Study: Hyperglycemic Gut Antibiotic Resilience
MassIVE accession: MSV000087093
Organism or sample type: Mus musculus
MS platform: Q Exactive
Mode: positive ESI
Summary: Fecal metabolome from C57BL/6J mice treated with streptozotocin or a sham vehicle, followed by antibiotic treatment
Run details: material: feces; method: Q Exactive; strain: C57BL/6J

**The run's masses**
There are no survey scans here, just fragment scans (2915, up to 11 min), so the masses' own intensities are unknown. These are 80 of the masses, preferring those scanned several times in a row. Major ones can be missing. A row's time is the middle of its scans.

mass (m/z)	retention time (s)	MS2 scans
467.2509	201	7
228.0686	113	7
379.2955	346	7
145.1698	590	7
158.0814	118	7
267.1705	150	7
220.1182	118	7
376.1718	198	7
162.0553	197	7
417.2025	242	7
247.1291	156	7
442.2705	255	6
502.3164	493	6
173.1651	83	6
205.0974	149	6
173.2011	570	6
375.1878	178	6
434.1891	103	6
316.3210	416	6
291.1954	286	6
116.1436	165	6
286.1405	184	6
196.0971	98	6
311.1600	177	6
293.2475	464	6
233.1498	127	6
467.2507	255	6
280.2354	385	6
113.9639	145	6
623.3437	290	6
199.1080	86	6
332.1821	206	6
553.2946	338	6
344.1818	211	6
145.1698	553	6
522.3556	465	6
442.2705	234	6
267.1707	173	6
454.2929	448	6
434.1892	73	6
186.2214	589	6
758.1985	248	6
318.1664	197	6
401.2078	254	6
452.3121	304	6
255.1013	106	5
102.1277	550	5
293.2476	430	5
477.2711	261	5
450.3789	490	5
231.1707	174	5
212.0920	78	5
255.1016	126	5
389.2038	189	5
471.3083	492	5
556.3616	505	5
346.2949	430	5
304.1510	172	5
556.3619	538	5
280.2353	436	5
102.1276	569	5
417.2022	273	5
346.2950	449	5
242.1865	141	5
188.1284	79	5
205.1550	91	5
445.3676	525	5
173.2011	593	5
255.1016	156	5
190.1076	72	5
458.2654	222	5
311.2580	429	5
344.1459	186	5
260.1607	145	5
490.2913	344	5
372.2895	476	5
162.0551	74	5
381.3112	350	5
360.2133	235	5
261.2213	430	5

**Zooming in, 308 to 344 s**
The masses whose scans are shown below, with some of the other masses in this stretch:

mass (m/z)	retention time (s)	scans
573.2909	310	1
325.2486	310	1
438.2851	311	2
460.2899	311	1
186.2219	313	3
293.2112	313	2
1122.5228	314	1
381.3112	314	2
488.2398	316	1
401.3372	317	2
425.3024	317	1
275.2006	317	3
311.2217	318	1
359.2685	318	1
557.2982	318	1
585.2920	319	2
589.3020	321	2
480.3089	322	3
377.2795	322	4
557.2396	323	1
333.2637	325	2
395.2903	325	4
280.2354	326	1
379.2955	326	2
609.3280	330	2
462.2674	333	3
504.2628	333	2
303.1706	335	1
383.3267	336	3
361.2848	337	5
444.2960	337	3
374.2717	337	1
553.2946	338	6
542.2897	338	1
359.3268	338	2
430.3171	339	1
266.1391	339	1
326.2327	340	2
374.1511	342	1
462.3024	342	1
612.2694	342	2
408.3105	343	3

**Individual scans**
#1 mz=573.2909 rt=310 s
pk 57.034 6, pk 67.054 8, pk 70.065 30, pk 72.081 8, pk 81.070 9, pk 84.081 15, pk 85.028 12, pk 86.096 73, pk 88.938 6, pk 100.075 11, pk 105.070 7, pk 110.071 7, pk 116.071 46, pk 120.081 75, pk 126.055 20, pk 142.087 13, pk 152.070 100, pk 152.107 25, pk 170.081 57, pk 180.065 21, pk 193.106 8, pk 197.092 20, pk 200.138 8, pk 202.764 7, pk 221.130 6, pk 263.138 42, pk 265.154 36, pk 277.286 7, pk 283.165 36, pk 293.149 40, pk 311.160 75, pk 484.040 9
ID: Low-mass fragments fit 170.081 C8H12NO3+, 152.107 C9H14NO+, 152.070 C8H10NO2+, 142.087 C7H12NO2+, 126.055 C6H8NO2+, 120.081 C8H10N+, 116.071 C5H10NO2+, 110.071 C5H8N3+, 105.070 C8H9+, 86.096 C5H12N+, 85.028 C4H5O2+, 84.081 C5H10N+, 81.070 C6H9+, 72.081 C4H10N+, 70.065 C4H8N+, 67.054 C5H7+, 57.034 C3H5O+.

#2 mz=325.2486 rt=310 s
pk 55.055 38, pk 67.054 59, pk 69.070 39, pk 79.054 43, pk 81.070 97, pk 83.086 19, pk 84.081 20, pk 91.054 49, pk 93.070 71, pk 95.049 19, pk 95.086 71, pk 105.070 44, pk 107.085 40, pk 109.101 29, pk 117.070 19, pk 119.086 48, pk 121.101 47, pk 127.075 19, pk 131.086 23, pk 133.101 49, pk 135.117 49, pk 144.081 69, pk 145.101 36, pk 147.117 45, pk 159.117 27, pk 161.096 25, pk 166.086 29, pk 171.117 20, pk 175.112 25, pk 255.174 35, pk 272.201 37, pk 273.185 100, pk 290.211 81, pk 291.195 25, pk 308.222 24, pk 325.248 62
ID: Best ion formula, uncertain: C18H33N2O3+.
Assigned peaks: 325.248: precursor; 308.222: C18H30NO3+ (loss of NH3); 290.211: C18H28NO2+ (loss of H2O + NH3); 272.201: C18H26NO+ (loss of 2 H2O + NH3); 175.112: C12H15O+; 171.117: C13H15+; 166.086: C9H12NO2+; 161.096: C11H13O+; 159.117: C12H15+; 147.117: C11H15+; 145.101: C11H13+; 144.081: C10H10N+; 135.117: C10H15+; 133.101: C10H13+; 131.086: C10H11+; 127.075: C7H11O2+; 121.101: C9H13+; 119.086: C9H11+; 117.070: C9H9+; 109.101: C8H13+; 107.085: C8H11+; 105.070: C8H9+; 95.086: C7H11+; 95.049: C6H7O+; 93.070: C7H9+; 91.054: C7H7+; 84.081: C5H10N+; 83.086: C6H11+; 81.070: C6H9+; 79.054: C6H7+; 69.070: C5H9+; 67.054: C5H7+; 55.055: C4H7+

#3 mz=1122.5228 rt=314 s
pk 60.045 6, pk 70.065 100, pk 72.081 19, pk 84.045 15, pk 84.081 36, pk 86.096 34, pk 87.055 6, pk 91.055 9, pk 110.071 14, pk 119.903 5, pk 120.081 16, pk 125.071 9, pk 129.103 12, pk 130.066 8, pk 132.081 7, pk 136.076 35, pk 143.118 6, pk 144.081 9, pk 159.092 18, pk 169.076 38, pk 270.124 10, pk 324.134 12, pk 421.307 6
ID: Low-mass fragments fit 159.092 C10H11N2+, 144.081 C10H10N+, 143.118 C7H15N2O+, 136.076 C8H10NO+, 132.081 C9H10N+, 130.066 C9H8N+, 129.103 C6H13N2O+, 125.071 C6H9N2O+, 120.081 C8H10N+, 110.071 C5H8N3+, 91.055 C7H7+, 87.055 C3H7N2O+, 86.096 C5H12N+, 84.081 C5H10N+, 84.045 C4H6NO+, 72.081 C4H10N+, 70.065 C4H8N+, 60.045 C2H6NO+.

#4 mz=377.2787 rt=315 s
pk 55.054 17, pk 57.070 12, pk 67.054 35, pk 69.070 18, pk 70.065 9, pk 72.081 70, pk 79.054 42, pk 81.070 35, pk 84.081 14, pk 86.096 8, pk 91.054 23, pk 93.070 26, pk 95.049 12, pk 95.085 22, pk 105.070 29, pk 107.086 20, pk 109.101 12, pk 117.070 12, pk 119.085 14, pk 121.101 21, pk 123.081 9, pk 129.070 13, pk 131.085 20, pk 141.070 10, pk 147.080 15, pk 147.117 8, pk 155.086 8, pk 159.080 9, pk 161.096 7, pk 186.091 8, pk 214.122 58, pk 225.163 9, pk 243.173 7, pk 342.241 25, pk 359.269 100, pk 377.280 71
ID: Best ion formula, uncertain: C22H37N2O3+.
Assigned peaks: 377.280: precursor; 359.269: C22H35N2O2+ (loss of H2O); 342.241: C22H32NO2+ (loss of H2O + NH3); 243.173: C17H23O+; 186.091: C12H12NO+; 161.096: C11H13O+; 159.080: C11H11O+; 155.086: C12H11+; 147.117: C11H15+; 147.080: C10H11O+; 141.070: C11H9+; 131.085: C10H11+; 129.070: C10H9+; 123.081: C8H11O+; 121.101: C9H13+; 119.085: C9H11+; 117.070: C9H9+; 109.101: C8H13+; 107.086: C8H11+; 105.070: C8H9+; 95.085: C7H11+; 95.049: C6H7O+; 93.070: C7H9+; 91.054: C7H7+; 86.096: C5H12N+; 84.081: C5H10N+; 81.070: C6H9+; 79.054: C6H7+; 72.081: C4H10N+; 70.065: C4H8N+; 69.070: C5H9+; 67.054: C5H7+; 57.070: C4H9+; 55.054: C4H7+

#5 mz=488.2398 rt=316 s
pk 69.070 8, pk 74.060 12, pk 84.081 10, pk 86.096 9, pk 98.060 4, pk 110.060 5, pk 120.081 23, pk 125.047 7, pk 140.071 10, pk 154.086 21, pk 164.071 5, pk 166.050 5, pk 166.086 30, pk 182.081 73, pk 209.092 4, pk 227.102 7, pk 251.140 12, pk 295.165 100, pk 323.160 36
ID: Formula candidates: C25H34N3O7+, score 0.27. Low-mass fragments fit 154.086 C8H12NO2+, 140.071 C7H10NO2+, 120.081 C8H10N+, 86.096 C5H12N+, 84.081 C5H10N+, 74.060 C3H8NO+, 69.070 C5H9+.

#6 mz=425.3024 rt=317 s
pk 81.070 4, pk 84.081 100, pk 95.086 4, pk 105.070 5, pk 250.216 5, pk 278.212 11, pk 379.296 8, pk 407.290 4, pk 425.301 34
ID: Formula candidates: C23H41N2O5+, score 0.85. Top candidate: [M+H]+ of C23H40N2O5. Under C23H41N2O5+: assigned ions: 407.290 C23H39N2O4+, 379.296 C22H39N2O3+, 278.212 C17H28NO2+, 250.216 C16H28NO+, 105.070 C8H9+, 95.086 C7H11+, 84.081 C5H10N+, 81.070 C6H9+.

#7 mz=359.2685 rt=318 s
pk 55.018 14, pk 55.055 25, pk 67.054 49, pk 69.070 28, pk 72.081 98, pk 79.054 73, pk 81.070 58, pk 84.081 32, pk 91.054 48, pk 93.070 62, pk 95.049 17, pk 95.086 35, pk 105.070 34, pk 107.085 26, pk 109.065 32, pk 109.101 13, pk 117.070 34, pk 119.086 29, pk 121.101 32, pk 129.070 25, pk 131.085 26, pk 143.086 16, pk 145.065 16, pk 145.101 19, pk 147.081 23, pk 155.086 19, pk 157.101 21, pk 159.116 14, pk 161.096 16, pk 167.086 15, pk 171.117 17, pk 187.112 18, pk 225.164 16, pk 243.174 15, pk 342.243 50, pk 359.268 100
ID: Best ion formula, uncertain: C22H35N2O2+. A better scan would help confirm this.
Assigned peaks: 359.268: precursor; 342.243: C22H32NO2+ (loss of NH3); 243.174: C17H23O+; 225.164: C17H21+; 187.112: C13H15O+; 171.117: C13H15+; 167.086: C13H11+; 161.096: C11H13O+; 159.116: C12H15+; 157.101: C12H13+; 155.086: C12H11+; 147.081: C10H11O+; 145.101: C11H13+; 145.065: C10H9O+; 143.086: C11H11+; 131.085: C10H11+; 129.070: C10H9+; 121.101: C9H13+; 119.086: C9H11+; 117.070: C9H9+; 109.101: C8H13+; 109.065: C7H9O+; 107.085: C8H11+; 105.070: C8H9+; 95.086: C7H11+; 95.049: C6H7O+; 93.070: C7H9+; 91.054: C7H7+; 84.081: C5H10N+; 81.070: C6H9+; 79.054: C6H7+; 72.081: C4H10N+; 69.070: C5H9+; 67.054: C5H7+; 55.055: C4H7+; 55.018: C3H3O+

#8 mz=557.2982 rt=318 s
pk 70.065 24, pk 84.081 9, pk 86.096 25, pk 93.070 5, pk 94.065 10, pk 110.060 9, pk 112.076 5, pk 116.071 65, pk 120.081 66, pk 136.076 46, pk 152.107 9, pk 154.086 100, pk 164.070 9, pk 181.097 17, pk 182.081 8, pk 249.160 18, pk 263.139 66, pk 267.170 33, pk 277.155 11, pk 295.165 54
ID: Likely formula C29H40N4O7 ([M+H]+, ion C29H41N4O7+).
Assigned peaks: 295.165: C15H23N2O4+; 277.155: C15H21N2O3+; 267.170: C14H23N2O3+; 263.139: C14H19N2O3+; 249.160: C14H21N2O2+; 182.081: C9H12NO3+; 181.097: C9H13N2O2+; 164.070: C9H10NO2+; 154.086: C8H12NO2+; 152.107: C9H14NO+; 136.076: C8H10NO+; 120.081: C8H10N+; 116.071: C5H10NO2+; 112.076: C6H10NO+; 110.060: C6H8NO+; 94.065: C6H8N+; 93.070: C7H9+; 86.096: C5H12N+; 84.081: C5H10N+; 70.065: C4H8N+

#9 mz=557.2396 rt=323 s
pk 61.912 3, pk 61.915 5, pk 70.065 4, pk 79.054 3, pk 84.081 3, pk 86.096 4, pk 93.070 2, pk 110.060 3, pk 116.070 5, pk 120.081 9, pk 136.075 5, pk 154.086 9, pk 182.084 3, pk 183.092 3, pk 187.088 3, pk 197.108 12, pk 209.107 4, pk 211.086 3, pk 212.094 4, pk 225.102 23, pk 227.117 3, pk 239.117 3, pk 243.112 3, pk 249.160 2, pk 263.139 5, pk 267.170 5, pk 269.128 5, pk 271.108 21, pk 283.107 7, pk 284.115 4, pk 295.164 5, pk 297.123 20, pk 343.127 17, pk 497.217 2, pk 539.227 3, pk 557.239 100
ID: Formula candidates: C31H33N4O6+, score 0.21. Precursor loses C2H4O2 to 497.217. Low-mass fragments fit 154.086 C8H12NO2+, 136.075 C8H10NO+, 120.081 C8H10N+, 116.070 C5H10NO2+, 110.060 C6H8NO+, 93.070 C7H9+, 86.096 C5H12N+, 84.081 C5H10N+, 79.054 C6H7+, 70.065 C4H8N+.

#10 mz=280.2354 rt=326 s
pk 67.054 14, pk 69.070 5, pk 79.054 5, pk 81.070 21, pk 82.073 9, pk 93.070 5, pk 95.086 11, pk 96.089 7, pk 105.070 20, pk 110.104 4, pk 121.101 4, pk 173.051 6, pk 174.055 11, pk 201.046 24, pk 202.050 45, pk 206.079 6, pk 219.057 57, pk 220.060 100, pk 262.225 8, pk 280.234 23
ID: Ion formula C18H31O2+; adduct and structure open. The selected precursor is its M+1 isotope peak.

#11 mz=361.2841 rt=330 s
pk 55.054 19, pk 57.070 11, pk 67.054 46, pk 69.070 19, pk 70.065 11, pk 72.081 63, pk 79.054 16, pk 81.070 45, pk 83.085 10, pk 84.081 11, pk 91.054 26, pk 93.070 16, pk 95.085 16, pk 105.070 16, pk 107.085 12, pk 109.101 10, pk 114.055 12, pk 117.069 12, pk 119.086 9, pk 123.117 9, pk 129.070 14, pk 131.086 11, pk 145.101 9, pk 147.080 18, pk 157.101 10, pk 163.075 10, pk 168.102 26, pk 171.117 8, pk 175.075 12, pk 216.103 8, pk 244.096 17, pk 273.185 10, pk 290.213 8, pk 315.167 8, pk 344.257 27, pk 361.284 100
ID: Best ion formula, uncertain: C22H37N2O2+.
Assigned peaks: 361.284: precursor; 273.185: C18H25O2+ (loss of C4H12N2); 175.075: C11H11O2+; 171.117: C13H15+; 168.102: C9H14NO2+; 163.075: C10H11O2+; 157.101: C12H13+; 147.080: C10H11O+; 145.101: C11H13+; 131.086: C10H11+; 129.070: C10H9+; 123.117: C9H15+; 119.086: C9H11+; 117.069: C9H9+; 114.055: C5H8NO2+; 109.101: C8H13+; 107.085: C8H11+; 105.070: C8H9+; 95.085: C7H11+; 93.070: C7H9+; 91.054: C7H7+; 84.081: C5H10N+; 83.085: C6H11+; 81.070: C6H9+; 79.054: C6H7+; 72.081: C4H10N+; 70.065: C4H8N+; 69.070: C5H9+; 67.054: C5H7+; 57.070: C4H9+; 55.054: C4H7+

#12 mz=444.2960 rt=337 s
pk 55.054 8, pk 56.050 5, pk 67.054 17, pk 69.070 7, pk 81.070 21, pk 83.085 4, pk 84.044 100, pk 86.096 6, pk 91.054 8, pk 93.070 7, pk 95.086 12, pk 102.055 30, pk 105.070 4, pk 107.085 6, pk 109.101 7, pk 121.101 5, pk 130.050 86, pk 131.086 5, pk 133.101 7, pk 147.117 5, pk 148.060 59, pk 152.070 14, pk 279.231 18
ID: Tentatively 2-(17-carboxyheptadecanoylamino)pentanedioic acid, O=C(O)CCCCCCCCCCCCCCCCC(=O)NC(CCC(=O)O)C(=O)O or a related isomer (C23H41NO7, [M+H]+). Class: Carboxylic acids and derivatives.
Assigned peaks: 279.231: C18H31O2+; 152.070: C8H10NO2+; 148.060: C5H10NO4+; 147.117: C11H15+; 133.101: C10H13+; 131.086: C10H11+; 130.050: C5H8NO3+; 121.101: C9H13+; 109.101: C8H13+; 107.085: C8H11+; 105.070: C8H9+; 102.055: C4H8NO2+; 95.086: C7H11+; 93.070: C7H9+; 91.054: C7H7+; 86.096: C5H12N+; 84.044: C4H6NO+; 83.085: C6H11+; 81.070: C6H9+; 69.070: C5H9+; 67.054: C5H7+; 56.050: C3H6N+; 55.054: C4H7+
Chance of each structure for C23H41NO7 [M+H]+: 17% 2-(17-carboxyheptadecanoylamino)pentanedioic acid, O=C(O)CCCCCCCCCCCCCCCCC(=O)NC(CCC(=O)O)C(=O)O; 5% O=C(O)CCC(NC(=O)CCCCCCCC1OC1CCCCCCCCO)C(=O)O (in silico); 4% CCCCCCC(O)CC1OC1CCCCCCCC(=O)NC(CCC(=O)O)C(=O)O (in silico); 74% other

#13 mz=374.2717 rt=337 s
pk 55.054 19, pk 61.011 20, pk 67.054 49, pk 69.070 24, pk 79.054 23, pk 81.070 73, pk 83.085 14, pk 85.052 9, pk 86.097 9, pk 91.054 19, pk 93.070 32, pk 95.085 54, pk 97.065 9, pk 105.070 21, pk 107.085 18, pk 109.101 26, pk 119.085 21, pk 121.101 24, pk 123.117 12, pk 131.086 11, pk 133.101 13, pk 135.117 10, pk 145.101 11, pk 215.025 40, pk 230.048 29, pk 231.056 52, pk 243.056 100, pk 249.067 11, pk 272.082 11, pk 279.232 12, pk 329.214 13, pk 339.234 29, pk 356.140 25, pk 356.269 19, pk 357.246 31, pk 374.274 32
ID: Precursor loses NH3 to 357.246, H2O + NH3 to 339.234, C2H7N to 329.214. Low-mass fragments fit 145.101 C11H13+, 135.117 C10H15+, 133.101 C10H13+, 131.086 C10H11+, 123.117 C9H15+, 121.101 C9H13+, 119.085 C9H11+, 109.101 C8H13+, 107.085 C8H11+, 105.070 C8H9+, 97.065 C6H9O+, 95.085 C7H11+, 93.070 C7H9+, 91.054 C7H7+, 86.097 C5H12N+, 83.085 C6H11+, 81.070 C6H9+, 79.054 C6H7+, 69.070 C5H9+, 67.054 C5H7+, 55.054 C4H7+.

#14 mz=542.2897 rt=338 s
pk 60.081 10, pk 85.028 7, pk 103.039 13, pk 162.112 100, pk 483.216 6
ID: Formula candidates: C26H44N3O7S+, score 0.51; C34H40NO5+, score 0.46. Top candidate: [M+H]+ of C26H43N3O7S. Under C26H44N3O7S+: fragments: 483.216 C23H35N2O7S+, 162.112 C7H16NO3+, 103.039 C4H7O3+, 85.028 C4H5O2+, 60.081 C3H10N+.

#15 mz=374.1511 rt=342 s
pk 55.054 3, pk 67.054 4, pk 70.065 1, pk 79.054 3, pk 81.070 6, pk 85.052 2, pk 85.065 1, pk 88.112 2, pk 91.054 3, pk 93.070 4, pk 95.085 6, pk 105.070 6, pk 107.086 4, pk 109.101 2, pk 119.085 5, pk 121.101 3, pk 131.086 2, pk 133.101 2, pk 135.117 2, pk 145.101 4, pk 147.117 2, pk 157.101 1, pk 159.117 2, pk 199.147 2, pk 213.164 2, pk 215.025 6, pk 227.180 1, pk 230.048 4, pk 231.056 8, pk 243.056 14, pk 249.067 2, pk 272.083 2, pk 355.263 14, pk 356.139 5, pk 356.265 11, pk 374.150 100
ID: Precursor loses H2O to 356.139. Low-mass fragments fit 159.117 C12H15+, 157.101 C12H13+, 147.117 C11H15+, 145.101 C11H13+, 135.117 C10H15+, 133.101 C10H13+, 131.086 C10H11+, 121.101 C9H13+, 119.085 C9H11+, 109.101 C8H13+, 107.086 C8H11+, 105.070 C8H9+, 95.085 C7H11+, 93.070 C7H9+, 91.054 C7H7+, 88.112 C5H14N+, 85.065 C5H9O+, 81.070 C6H9+, 79.054 C6H7+, 70.065 C4H8N+, 67.054 C5H7+, 55.054 C4H7+.

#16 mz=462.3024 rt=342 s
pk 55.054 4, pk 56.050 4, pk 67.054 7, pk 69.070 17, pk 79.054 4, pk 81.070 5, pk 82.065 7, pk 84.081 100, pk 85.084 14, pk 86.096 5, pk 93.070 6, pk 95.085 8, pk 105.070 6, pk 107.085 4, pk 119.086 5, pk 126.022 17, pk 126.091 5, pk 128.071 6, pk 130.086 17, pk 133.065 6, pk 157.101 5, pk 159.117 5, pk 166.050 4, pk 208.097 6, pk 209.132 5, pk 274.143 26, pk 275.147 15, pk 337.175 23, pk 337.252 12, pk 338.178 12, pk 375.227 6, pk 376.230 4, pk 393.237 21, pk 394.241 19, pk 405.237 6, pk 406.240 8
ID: Precursor loses C5H8 to 394.241. Low-mass fragments fit 130.086 C6H12NO2+, 128.071 C6H10NO2+, 119.086 C9H11+, 105.070 C8H9+, 95.085 C7H11+, 93.070 C7H9+, 86.096 C5H12N+, 84.081 C5H10N+, 82.065 C5H8N+, 81.070 C6H9+, 69.070 C5H9+, 67.054 C5H7+.

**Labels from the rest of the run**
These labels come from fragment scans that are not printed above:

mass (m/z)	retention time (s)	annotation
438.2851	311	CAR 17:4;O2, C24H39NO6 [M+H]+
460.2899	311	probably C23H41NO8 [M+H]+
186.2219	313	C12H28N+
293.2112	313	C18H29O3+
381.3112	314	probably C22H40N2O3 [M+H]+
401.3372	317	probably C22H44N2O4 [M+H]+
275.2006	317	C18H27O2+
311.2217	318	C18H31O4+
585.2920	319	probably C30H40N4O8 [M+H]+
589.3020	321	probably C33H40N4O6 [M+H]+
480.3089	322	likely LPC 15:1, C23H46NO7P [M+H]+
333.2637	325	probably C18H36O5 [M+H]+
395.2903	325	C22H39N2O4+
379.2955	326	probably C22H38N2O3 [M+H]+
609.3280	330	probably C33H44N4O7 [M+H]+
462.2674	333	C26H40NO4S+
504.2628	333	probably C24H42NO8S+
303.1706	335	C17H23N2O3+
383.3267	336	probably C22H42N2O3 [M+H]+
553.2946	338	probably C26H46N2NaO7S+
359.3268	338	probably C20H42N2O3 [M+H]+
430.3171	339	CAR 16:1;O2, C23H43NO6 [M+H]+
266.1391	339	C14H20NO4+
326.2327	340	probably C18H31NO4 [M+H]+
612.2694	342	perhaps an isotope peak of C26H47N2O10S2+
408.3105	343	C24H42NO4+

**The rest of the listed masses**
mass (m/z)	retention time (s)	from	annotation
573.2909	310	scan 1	not assigned
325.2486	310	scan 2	tentatively C18H33N2O3+
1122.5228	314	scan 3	not assigned
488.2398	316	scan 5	not assigned
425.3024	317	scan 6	not assigned
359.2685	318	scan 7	tentatively C22H35N2O2+
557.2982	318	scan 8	probably C29H40N4O7 [M+H]+
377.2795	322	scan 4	tentatively C22H37N2O3+
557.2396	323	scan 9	not assigned
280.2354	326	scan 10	perhaps an isotope peak of C18H31O2+
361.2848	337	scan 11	tentatively C22H37N2O2+
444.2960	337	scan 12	tentatively 2-(17-carboxyheptadecanoylamino)pentanedioic acid or an isomer, C23H41NO7 [M+H]+
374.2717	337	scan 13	not assigned
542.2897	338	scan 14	not assigned
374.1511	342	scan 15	not assigned
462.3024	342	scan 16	not assigned